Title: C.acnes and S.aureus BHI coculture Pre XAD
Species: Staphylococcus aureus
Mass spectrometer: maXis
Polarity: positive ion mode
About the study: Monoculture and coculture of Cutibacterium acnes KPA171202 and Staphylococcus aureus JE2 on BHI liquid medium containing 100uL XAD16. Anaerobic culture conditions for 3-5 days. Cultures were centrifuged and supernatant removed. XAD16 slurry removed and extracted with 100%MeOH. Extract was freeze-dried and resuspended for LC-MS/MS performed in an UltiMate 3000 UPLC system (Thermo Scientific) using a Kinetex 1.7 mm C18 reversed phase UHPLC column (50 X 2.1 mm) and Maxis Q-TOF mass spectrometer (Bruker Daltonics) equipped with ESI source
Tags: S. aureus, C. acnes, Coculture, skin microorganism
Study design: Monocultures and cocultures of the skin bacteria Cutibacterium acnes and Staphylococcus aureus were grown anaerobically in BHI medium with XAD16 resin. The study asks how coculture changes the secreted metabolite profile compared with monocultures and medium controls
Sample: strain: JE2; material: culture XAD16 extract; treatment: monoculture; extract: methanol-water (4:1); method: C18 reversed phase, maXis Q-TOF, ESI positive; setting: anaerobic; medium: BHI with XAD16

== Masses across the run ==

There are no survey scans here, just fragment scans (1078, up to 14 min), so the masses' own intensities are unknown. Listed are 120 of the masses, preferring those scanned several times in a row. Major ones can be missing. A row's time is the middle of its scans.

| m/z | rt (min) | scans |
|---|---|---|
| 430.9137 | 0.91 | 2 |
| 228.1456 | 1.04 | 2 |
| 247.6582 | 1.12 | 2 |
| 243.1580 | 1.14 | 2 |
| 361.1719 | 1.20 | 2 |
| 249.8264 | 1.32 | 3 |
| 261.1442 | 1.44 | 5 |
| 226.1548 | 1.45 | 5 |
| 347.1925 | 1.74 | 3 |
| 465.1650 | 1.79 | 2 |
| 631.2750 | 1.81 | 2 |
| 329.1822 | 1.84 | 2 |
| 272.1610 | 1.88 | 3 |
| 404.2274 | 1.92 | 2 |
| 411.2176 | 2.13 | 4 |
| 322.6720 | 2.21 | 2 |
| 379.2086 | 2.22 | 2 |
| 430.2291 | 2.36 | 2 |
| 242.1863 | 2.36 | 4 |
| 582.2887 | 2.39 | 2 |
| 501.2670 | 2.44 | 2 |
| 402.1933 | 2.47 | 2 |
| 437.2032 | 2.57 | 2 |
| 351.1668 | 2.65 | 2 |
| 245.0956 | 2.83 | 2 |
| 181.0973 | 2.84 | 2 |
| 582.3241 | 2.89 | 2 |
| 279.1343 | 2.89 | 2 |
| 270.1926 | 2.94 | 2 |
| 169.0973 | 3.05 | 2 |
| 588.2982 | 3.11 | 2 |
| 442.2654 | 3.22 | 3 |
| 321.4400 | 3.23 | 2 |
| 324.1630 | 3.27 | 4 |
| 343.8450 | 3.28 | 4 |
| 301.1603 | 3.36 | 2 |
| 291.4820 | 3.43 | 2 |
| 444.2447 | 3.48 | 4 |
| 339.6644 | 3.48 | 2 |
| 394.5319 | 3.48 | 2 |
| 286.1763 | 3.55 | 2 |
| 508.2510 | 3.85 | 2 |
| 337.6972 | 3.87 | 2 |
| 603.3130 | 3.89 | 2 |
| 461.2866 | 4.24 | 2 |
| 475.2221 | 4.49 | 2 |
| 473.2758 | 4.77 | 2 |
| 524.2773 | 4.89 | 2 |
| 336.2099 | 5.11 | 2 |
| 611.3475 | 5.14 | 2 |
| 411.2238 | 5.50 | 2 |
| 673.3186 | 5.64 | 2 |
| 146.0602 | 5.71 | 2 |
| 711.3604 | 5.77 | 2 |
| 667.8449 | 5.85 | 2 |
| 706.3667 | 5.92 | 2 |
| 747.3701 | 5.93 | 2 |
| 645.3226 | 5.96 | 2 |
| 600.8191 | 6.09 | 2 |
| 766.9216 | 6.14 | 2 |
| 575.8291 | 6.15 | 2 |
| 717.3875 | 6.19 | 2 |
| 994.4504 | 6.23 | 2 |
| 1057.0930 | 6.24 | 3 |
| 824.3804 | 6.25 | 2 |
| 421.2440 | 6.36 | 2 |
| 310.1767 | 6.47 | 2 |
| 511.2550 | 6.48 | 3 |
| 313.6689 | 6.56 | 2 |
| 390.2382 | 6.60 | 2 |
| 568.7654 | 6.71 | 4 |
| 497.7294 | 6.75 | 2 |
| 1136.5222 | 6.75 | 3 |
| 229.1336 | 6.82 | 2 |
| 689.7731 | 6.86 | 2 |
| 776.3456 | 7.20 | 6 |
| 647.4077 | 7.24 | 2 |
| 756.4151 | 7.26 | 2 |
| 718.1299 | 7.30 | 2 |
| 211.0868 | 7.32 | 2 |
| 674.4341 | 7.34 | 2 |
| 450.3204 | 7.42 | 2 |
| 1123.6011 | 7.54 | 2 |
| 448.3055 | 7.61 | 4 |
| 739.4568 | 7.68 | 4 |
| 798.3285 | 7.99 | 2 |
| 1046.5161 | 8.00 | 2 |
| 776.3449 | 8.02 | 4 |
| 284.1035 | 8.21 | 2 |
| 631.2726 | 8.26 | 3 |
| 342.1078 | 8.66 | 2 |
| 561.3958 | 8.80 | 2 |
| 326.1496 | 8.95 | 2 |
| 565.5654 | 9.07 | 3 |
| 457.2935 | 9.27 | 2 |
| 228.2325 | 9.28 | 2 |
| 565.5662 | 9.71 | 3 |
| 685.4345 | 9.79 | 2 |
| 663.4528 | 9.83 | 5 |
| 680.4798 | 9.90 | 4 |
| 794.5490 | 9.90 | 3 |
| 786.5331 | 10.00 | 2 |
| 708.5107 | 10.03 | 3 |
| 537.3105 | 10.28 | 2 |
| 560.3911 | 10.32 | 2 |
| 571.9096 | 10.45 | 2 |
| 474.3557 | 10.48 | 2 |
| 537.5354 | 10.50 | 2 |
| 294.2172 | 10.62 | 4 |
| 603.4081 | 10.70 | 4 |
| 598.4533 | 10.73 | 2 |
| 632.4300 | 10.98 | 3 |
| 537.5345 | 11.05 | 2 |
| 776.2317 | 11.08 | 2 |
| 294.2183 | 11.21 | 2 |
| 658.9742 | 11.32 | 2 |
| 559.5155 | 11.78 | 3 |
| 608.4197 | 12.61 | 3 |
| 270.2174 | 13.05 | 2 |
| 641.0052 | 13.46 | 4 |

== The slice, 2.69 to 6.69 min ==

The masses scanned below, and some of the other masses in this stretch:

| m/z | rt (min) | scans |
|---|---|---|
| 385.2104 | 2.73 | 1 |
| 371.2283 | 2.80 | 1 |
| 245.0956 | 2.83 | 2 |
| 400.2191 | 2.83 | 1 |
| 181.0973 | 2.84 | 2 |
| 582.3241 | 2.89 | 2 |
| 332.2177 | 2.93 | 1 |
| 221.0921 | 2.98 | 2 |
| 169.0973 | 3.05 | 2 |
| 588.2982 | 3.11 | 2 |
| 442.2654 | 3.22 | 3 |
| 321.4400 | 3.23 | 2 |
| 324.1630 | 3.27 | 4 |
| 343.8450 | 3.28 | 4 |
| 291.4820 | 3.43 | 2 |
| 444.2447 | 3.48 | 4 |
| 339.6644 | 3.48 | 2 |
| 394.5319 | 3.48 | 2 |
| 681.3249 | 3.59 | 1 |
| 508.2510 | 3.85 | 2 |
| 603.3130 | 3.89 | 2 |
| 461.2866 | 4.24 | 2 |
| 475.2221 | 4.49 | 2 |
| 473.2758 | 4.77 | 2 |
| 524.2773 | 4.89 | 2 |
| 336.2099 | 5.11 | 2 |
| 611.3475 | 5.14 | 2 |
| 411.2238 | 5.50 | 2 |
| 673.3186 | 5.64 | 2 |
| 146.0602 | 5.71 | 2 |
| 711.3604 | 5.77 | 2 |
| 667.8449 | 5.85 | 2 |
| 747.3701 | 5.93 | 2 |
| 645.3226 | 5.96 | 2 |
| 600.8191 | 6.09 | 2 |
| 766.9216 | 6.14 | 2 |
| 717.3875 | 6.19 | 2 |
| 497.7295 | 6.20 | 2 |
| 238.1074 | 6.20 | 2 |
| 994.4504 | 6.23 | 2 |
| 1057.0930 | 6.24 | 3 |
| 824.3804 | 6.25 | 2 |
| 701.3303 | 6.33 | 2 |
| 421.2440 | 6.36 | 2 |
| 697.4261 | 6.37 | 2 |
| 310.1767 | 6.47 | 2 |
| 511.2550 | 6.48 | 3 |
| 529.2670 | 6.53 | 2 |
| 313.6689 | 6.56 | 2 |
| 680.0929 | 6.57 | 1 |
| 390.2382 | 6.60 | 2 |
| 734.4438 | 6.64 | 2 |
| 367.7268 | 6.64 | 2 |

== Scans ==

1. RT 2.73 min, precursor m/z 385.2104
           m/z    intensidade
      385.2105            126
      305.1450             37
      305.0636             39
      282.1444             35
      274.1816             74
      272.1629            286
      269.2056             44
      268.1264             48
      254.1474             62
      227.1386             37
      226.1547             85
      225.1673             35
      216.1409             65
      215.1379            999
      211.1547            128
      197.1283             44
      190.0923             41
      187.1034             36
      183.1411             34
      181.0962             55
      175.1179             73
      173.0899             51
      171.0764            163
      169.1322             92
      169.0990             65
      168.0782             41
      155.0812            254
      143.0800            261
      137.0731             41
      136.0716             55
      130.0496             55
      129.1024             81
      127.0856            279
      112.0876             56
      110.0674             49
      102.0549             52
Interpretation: Best ion formula, uncertain: C17H29N4O6+.

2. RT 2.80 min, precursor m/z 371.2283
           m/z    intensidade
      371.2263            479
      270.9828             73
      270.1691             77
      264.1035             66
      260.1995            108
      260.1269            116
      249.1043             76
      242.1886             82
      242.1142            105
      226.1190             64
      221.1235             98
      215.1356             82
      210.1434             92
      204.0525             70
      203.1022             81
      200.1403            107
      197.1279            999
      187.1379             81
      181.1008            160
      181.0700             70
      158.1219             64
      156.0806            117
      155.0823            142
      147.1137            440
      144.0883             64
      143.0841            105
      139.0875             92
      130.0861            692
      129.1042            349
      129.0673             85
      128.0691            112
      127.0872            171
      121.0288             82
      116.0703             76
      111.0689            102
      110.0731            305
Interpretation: Likely formula C17H30N4O5 ([M+H]+, ion C17H31N4O5+).
Candidates for C17H30N4O5 [M+H]+, with the chance of each:
- Pyroglutamylisoleucyllysine, CCC(C)C(NC(=O)C1CCC(=O)N1)C(=O)NC(CCCCN)C(=O)O (0.11)
- PyroGlu-Leu-Lys, CC(C)CC(NC(=O)C1CCC(=O)N1)C(=O)NC(CCCCN)C(=O)O (0.11)
- none of these (0.78)

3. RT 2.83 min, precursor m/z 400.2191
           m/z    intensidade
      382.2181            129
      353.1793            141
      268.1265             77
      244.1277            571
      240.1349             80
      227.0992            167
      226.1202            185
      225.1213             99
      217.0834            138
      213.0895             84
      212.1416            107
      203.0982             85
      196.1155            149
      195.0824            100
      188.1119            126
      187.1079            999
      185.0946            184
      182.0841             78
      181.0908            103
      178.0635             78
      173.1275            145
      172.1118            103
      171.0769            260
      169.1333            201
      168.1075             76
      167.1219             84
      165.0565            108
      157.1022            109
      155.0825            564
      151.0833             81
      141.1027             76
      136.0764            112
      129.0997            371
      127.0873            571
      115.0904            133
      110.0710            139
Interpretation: Likely formula C17H29N5O6 ([M+H]+, ion C17H30N5O6+).

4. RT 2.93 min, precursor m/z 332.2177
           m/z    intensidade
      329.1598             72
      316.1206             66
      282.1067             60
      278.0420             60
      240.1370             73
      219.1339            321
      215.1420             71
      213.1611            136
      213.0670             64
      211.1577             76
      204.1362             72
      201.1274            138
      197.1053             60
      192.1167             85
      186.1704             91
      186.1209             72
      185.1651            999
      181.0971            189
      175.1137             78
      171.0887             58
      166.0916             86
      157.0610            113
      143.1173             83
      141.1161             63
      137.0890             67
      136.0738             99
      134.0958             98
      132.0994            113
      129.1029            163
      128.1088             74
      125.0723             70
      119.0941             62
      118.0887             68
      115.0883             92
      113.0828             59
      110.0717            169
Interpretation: Best ion formula, uncertain: C15H30N3O5+.

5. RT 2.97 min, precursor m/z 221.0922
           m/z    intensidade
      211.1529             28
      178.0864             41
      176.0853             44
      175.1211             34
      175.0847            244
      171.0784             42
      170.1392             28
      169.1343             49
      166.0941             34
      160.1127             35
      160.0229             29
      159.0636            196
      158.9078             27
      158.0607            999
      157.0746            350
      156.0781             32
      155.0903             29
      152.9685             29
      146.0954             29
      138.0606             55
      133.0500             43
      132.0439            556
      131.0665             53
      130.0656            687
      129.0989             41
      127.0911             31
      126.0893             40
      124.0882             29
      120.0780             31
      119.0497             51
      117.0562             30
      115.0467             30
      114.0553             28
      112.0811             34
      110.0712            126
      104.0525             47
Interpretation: [M+H]+ of C11H12N2O3; best candidate, uncertain: Oxindolylalanine, NC(CC1C(=O)Nc2ccccc21)C(=O)O. This scan alone may not settle the call.
Candidates for C11H12N2O3 [M+H]+, with the chance of each:
- Oxindolylalanine, NC(CC1C(=O)Nc2ccccc21)C(=O)O (0.51)
- 2-amino-3-(3-hydroxyindol-3-yl)propanoic acid, NC(CC1(O)C=Nc2ccccc21)C(=O)O (0.03)
- none of these (0.46)

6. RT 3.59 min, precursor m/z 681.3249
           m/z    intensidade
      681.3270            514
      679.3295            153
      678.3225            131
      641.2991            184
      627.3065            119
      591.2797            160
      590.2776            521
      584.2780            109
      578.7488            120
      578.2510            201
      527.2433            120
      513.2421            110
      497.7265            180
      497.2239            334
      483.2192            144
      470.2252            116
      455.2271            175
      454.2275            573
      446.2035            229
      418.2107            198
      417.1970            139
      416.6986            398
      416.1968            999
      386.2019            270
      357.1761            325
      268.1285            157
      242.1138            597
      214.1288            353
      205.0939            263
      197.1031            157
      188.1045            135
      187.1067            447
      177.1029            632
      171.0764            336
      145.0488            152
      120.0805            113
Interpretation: Low-mass fragments fit 171.0764 C7H11N2O3+, 120.0805 C8H10N+. No formula scored well. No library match.

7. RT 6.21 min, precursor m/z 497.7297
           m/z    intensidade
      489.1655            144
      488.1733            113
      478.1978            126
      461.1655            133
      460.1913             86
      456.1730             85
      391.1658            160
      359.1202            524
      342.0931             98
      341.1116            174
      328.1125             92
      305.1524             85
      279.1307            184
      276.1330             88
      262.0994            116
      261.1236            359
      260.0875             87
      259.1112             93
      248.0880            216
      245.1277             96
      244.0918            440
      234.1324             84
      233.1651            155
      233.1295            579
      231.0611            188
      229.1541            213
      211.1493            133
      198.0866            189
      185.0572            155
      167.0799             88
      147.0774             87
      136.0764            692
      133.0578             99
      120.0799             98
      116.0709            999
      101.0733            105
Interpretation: Low-mass fragments fit 136.0764 C8H10NO+, 120.0799 C8H10N+, 116.0709 C5H10NO2+. Possible markers: 136.0764 (tyrosine immonium). No formula scored well. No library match.

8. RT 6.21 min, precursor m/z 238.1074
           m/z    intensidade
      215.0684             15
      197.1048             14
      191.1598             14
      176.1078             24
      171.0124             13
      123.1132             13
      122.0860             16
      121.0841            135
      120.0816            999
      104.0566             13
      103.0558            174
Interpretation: [M+H]+ of C12H15NO4; best candidate, uncertain: N-lactoyl-phenylalanine, CC(O)C(=O)NC(Cc1ccccc1)C(=O)O. The call may need more than this one scan.
Candidates for C12H15NO4 [M+H]+, with the chance of each:
- N-lactoyl-phenylalanine, CC(O)C(=O)NC(Cc1ccccc1)C(=O)O (0.55)
- none of these (0.45)

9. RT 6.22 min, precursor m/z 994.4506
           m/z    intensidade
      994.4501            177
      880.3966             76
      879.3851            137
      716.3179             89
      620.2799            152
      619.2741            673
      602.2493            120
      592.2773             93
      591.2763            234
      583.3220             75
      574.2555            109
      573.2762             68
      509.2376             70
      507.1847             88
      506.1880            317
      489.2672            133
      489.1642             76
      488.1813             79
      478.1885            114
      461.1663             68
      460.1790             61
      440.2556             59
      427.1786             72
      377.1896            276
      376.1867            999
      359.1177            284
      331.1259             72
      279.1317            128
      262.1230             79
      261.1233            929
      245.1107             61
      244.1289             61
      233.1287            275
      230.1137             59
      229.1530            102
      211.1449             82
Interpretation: Best ion formula, uncertain: C47H64N9O15+.

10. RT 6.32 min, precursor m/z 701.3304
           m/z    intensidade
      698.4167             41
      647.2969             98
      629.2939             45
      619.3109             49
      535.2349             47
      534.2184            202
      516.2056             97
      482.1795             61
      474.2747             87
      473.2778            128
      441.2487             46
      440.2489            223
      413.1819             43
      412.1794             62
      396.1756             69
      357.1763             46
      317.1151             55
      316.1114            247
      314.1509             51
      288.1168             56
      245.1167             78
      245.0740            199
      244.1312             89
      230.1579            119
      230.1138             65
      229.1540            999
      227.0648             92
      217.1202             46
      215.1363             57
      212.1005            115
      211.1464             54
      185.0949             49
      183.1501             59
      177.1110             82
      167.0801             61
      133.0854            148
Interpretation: Candidate ion formulas, none certain: C40H44F3N4O4+, score 0.56. The first would be C40H43F3N4O4 as [M+H]+. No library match.

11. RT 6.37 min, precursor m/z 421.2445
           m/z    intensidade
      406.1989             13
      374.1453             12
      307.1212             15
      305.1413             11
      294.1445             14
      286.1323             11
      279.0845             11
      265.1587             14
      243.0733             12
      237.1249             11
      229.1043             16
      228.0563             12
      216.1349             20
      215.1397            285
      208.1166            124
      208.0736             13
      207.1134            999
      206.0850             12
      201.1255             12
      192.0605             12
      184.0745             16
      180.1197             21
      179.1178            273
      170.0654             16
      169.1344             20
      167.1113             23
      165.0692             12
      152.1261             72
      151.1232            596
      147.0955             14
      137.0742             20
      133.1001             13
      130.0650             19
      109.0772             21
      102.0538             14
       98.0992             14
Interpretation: Likely formula C21H32N4O5 ([M+H]+, ion C21H33N4O5+).

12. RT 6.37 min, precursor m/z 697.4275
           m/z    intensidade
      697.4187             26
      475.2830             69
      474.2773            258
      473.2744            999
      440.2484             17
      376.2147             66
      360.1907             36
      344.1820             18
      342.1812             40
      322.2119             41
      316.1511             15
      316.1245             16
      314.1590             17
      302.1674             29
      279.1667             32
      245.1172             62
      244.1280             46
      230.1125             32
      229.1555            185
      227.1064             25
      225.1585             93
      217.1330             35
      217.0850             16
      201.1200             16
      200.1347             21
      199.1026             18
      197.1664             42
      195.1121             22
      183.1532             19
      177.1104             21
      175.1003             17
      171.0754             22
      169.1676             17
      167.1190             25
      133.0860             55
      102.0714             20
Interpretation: Likely formula C37H56N6O7 ([M+H]+, ion C37H57N6O7+). This scan alone may not settle the call.

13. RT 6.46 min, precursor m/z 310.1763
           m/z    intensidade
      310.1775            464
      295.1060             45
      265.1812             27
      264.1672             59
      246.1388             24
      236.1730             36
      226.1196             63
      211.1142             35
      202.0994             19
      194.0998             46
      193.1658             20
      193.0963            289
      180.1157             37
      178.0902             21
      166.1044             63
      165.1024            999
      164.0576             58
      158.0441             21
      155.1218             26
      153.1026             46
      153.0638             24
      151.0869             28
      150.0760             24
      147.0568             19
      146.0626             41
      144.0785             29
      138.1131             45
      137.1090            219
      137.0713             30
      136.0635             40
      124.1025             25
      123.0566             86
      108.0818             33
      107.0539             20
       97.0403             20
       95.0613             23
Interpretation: Likely formula C15H23N3O4 ([M+H]+, ion C15H24N3O4+). Likely class: Carboxylic acids and derivatives.

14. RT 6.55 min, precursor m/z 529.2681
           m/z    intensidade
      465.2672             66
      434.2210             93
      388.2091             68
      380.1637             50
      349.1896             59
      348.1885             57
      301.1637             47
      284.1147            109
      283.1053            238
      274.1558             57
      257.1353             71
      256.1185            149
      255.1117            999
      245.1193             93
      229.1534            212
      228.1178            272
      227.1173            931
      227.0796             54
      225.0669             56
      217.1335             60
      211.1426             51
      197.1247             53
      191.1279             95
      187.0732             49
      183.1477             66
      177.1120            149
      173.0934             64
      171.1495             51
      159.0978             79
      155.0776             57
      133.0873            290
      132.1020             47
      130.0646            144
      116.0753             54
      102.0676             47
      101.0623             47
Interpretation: Low-mass fragments fit 171.1495 C9H19N2O+, 130.0646 C9H8N+. No formula scored well. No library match.

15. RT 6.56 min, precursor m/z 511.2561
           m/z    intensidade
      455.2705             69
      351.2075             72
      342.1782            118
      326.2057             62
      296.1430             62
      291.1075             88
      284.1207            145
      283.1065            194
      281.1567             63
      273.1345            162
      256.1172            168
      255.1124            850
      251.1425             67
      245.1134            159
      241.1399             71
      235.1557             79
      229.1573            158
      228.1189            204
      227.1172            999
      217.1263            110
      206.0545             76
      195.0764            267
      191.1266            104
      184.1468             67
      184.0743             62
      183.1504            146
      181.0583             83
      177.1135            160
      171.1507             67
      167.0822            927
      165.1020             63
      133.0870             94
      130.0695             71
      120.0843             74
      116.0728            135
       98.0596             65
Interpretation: Likely formula C27H34N4O6 ([M+H]+, ion C27H35N4O6+). This scan alone may not settle the call.

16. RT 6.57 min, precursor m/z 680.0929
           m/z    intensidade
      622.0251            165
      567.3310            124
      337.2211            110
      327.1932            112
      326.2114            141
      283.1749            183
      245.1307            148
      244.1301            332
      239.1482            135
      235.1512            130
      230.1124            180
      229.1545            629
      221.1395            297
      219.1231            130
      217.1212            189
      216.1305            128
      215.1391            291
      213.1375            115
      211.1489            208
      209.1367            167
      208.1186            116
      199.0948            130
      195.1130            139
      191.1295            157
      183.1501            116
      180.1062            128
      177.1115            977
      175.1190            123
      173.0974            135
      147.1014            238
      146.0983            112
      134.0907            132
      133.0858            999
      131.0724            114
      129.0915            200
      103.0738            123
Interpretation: Low-mass fragments fit 129.0915 C7H13O2+. No formula scored well. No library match.

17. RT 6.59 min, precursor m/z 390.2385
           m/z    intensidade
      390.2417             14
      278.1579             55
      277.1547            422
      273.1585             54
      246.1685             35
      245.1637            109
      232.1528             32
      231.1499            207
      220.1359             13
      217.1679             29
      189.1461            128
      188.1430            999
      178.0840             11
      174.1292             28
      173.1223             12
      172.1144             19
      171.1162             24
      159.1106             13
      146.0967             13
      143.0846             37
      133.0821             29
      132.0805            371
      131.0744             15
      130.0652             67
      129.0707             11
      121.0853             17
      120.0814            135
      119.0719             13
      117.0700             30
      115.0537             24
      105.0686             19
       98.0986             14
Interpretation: Best ion formula, uncertain: C21H32N3O4+.

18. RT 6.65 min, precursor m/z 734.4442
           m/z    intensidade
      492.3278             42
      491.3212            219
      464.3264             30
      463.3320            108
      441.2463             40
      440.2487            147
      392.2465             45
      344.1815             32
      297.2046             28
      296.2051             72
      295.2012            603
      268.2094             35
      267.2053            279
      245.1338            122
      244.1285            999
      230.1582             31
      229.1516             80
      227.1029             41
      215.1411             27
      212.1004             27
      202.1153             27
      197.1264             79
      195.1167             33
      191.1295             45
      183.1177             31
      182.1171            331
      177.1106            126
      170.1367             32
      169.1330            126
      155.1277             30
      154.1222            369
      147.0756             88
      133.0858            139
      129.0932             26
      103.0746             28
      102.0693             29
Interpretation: Likely formula C36H59N7O9 ([M+H]+, ion C36H60N7O9+).

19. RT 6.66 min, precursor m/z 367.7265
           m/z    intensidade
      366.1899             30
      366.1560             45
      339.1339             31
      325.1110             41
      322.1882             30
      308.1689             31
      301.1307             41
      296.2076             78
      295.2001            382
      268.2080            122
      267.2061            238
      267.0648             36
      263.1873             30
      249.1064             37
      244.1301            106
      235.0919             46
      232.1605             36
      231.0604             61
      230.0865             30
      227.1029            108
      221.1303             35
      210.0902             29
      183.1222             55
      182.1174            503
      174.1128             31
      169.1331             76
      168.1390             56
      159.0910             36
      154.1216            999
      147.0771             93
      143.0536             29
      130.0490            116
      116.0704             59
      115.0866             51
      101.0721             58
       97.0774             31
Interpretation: Low-mass fragments fit 130.0490 C5H8NO3+, 116.0704 C5H10NO2+, 115.0866 C5H11N2O+. No formula scored well. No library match.

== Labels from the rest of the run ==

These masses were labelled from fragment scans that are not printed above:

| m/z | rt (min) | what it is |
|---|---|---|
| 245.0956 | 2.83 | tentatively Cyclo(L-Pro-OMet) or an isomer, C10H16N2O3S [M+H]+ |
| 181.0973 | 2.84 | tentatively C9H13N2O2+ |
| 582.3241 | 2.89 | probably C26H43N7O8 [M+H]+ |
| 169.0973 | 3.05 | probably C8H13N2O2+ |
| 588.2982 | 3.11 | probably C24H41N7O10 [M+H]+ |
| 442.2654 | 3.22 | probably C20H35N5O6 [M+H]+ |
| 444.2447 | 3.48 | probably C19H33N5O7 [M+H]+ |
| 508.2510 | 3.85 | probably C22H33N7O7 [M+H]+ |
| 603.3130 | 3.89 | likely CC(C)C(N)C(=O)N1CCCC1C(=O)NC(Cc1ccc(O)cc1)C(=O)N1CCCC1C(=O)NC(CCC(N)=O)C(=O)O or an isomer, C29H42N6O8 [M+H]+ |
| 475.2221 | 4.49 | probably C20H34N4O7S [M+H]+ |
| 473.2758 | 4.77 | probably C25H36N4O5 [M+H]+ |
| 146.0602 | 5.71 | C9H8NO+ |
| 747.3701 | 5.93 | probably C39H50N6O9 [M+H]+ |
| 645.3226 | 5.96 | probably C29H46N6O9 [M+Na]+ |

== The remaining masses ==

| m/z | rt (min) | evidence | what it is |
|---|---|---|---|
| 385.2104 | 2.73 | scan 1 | tentatively C17H29N4O6+ |
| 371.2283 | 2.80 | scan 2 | probably C17H30N4O5 [M+H]+ |
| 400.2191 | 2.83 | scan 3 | probably C17H29N5O6 [M+H]+ |
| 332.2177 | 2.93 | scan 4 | tentatively C15H30N3O5+ |
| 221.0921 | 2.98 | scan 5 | tentatively Oxindolylalanine, C11H12N2O3 [M+H]+ |
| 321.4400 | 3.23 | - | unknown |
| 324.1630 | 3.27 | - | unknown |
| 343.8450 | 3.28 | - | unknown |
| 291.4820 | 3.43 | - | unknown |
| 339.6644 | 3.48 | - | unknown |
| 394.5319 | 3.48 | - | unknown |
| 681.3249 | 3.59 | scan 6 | unknown |
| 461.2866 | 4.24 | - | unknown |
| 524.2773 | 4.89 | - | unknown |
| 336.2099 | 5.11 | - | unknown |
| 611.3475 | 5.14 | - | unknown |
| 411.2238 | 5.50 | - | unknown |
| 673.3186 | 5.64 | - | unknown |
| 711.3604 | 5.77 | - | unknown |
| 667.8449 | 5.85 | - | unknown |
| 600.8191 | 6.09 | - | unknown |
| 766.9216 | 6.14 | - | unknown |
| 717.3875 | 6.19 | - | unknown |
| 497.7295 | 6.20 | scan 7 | unknown |
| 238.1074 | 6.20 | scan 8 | tentatively N-lactoyl-phenylalanine, C12H15NO4 [M+H]+ |
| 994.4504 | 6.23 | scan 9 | tentatively C47H64N9O15+ |
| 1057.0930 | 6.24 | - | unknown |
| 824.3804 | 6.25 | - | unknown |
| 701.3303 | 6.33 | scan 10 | unknown |
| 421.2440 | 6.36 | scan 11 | probably C21H32N4O5 [M+H]+ |
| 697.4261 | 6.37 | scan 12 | probably C37H56N6O7 [M+H]+ |
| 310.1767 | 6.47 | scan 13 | probably C15H23N3O4 [M+H]+ |
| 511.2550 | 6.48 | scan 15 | probably C27H34N4O6 [M+H]+ |
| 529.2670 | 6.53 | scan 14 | unknown |
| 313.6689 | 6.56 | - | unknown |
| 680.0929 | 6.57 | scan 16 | unknown |
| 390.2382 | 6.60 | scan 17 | tentatively C21H32N3O4+ |
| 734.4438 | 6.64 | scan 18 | probably C36H59N7O9 [M+H]+ |
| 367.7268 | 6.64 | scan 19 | unknown |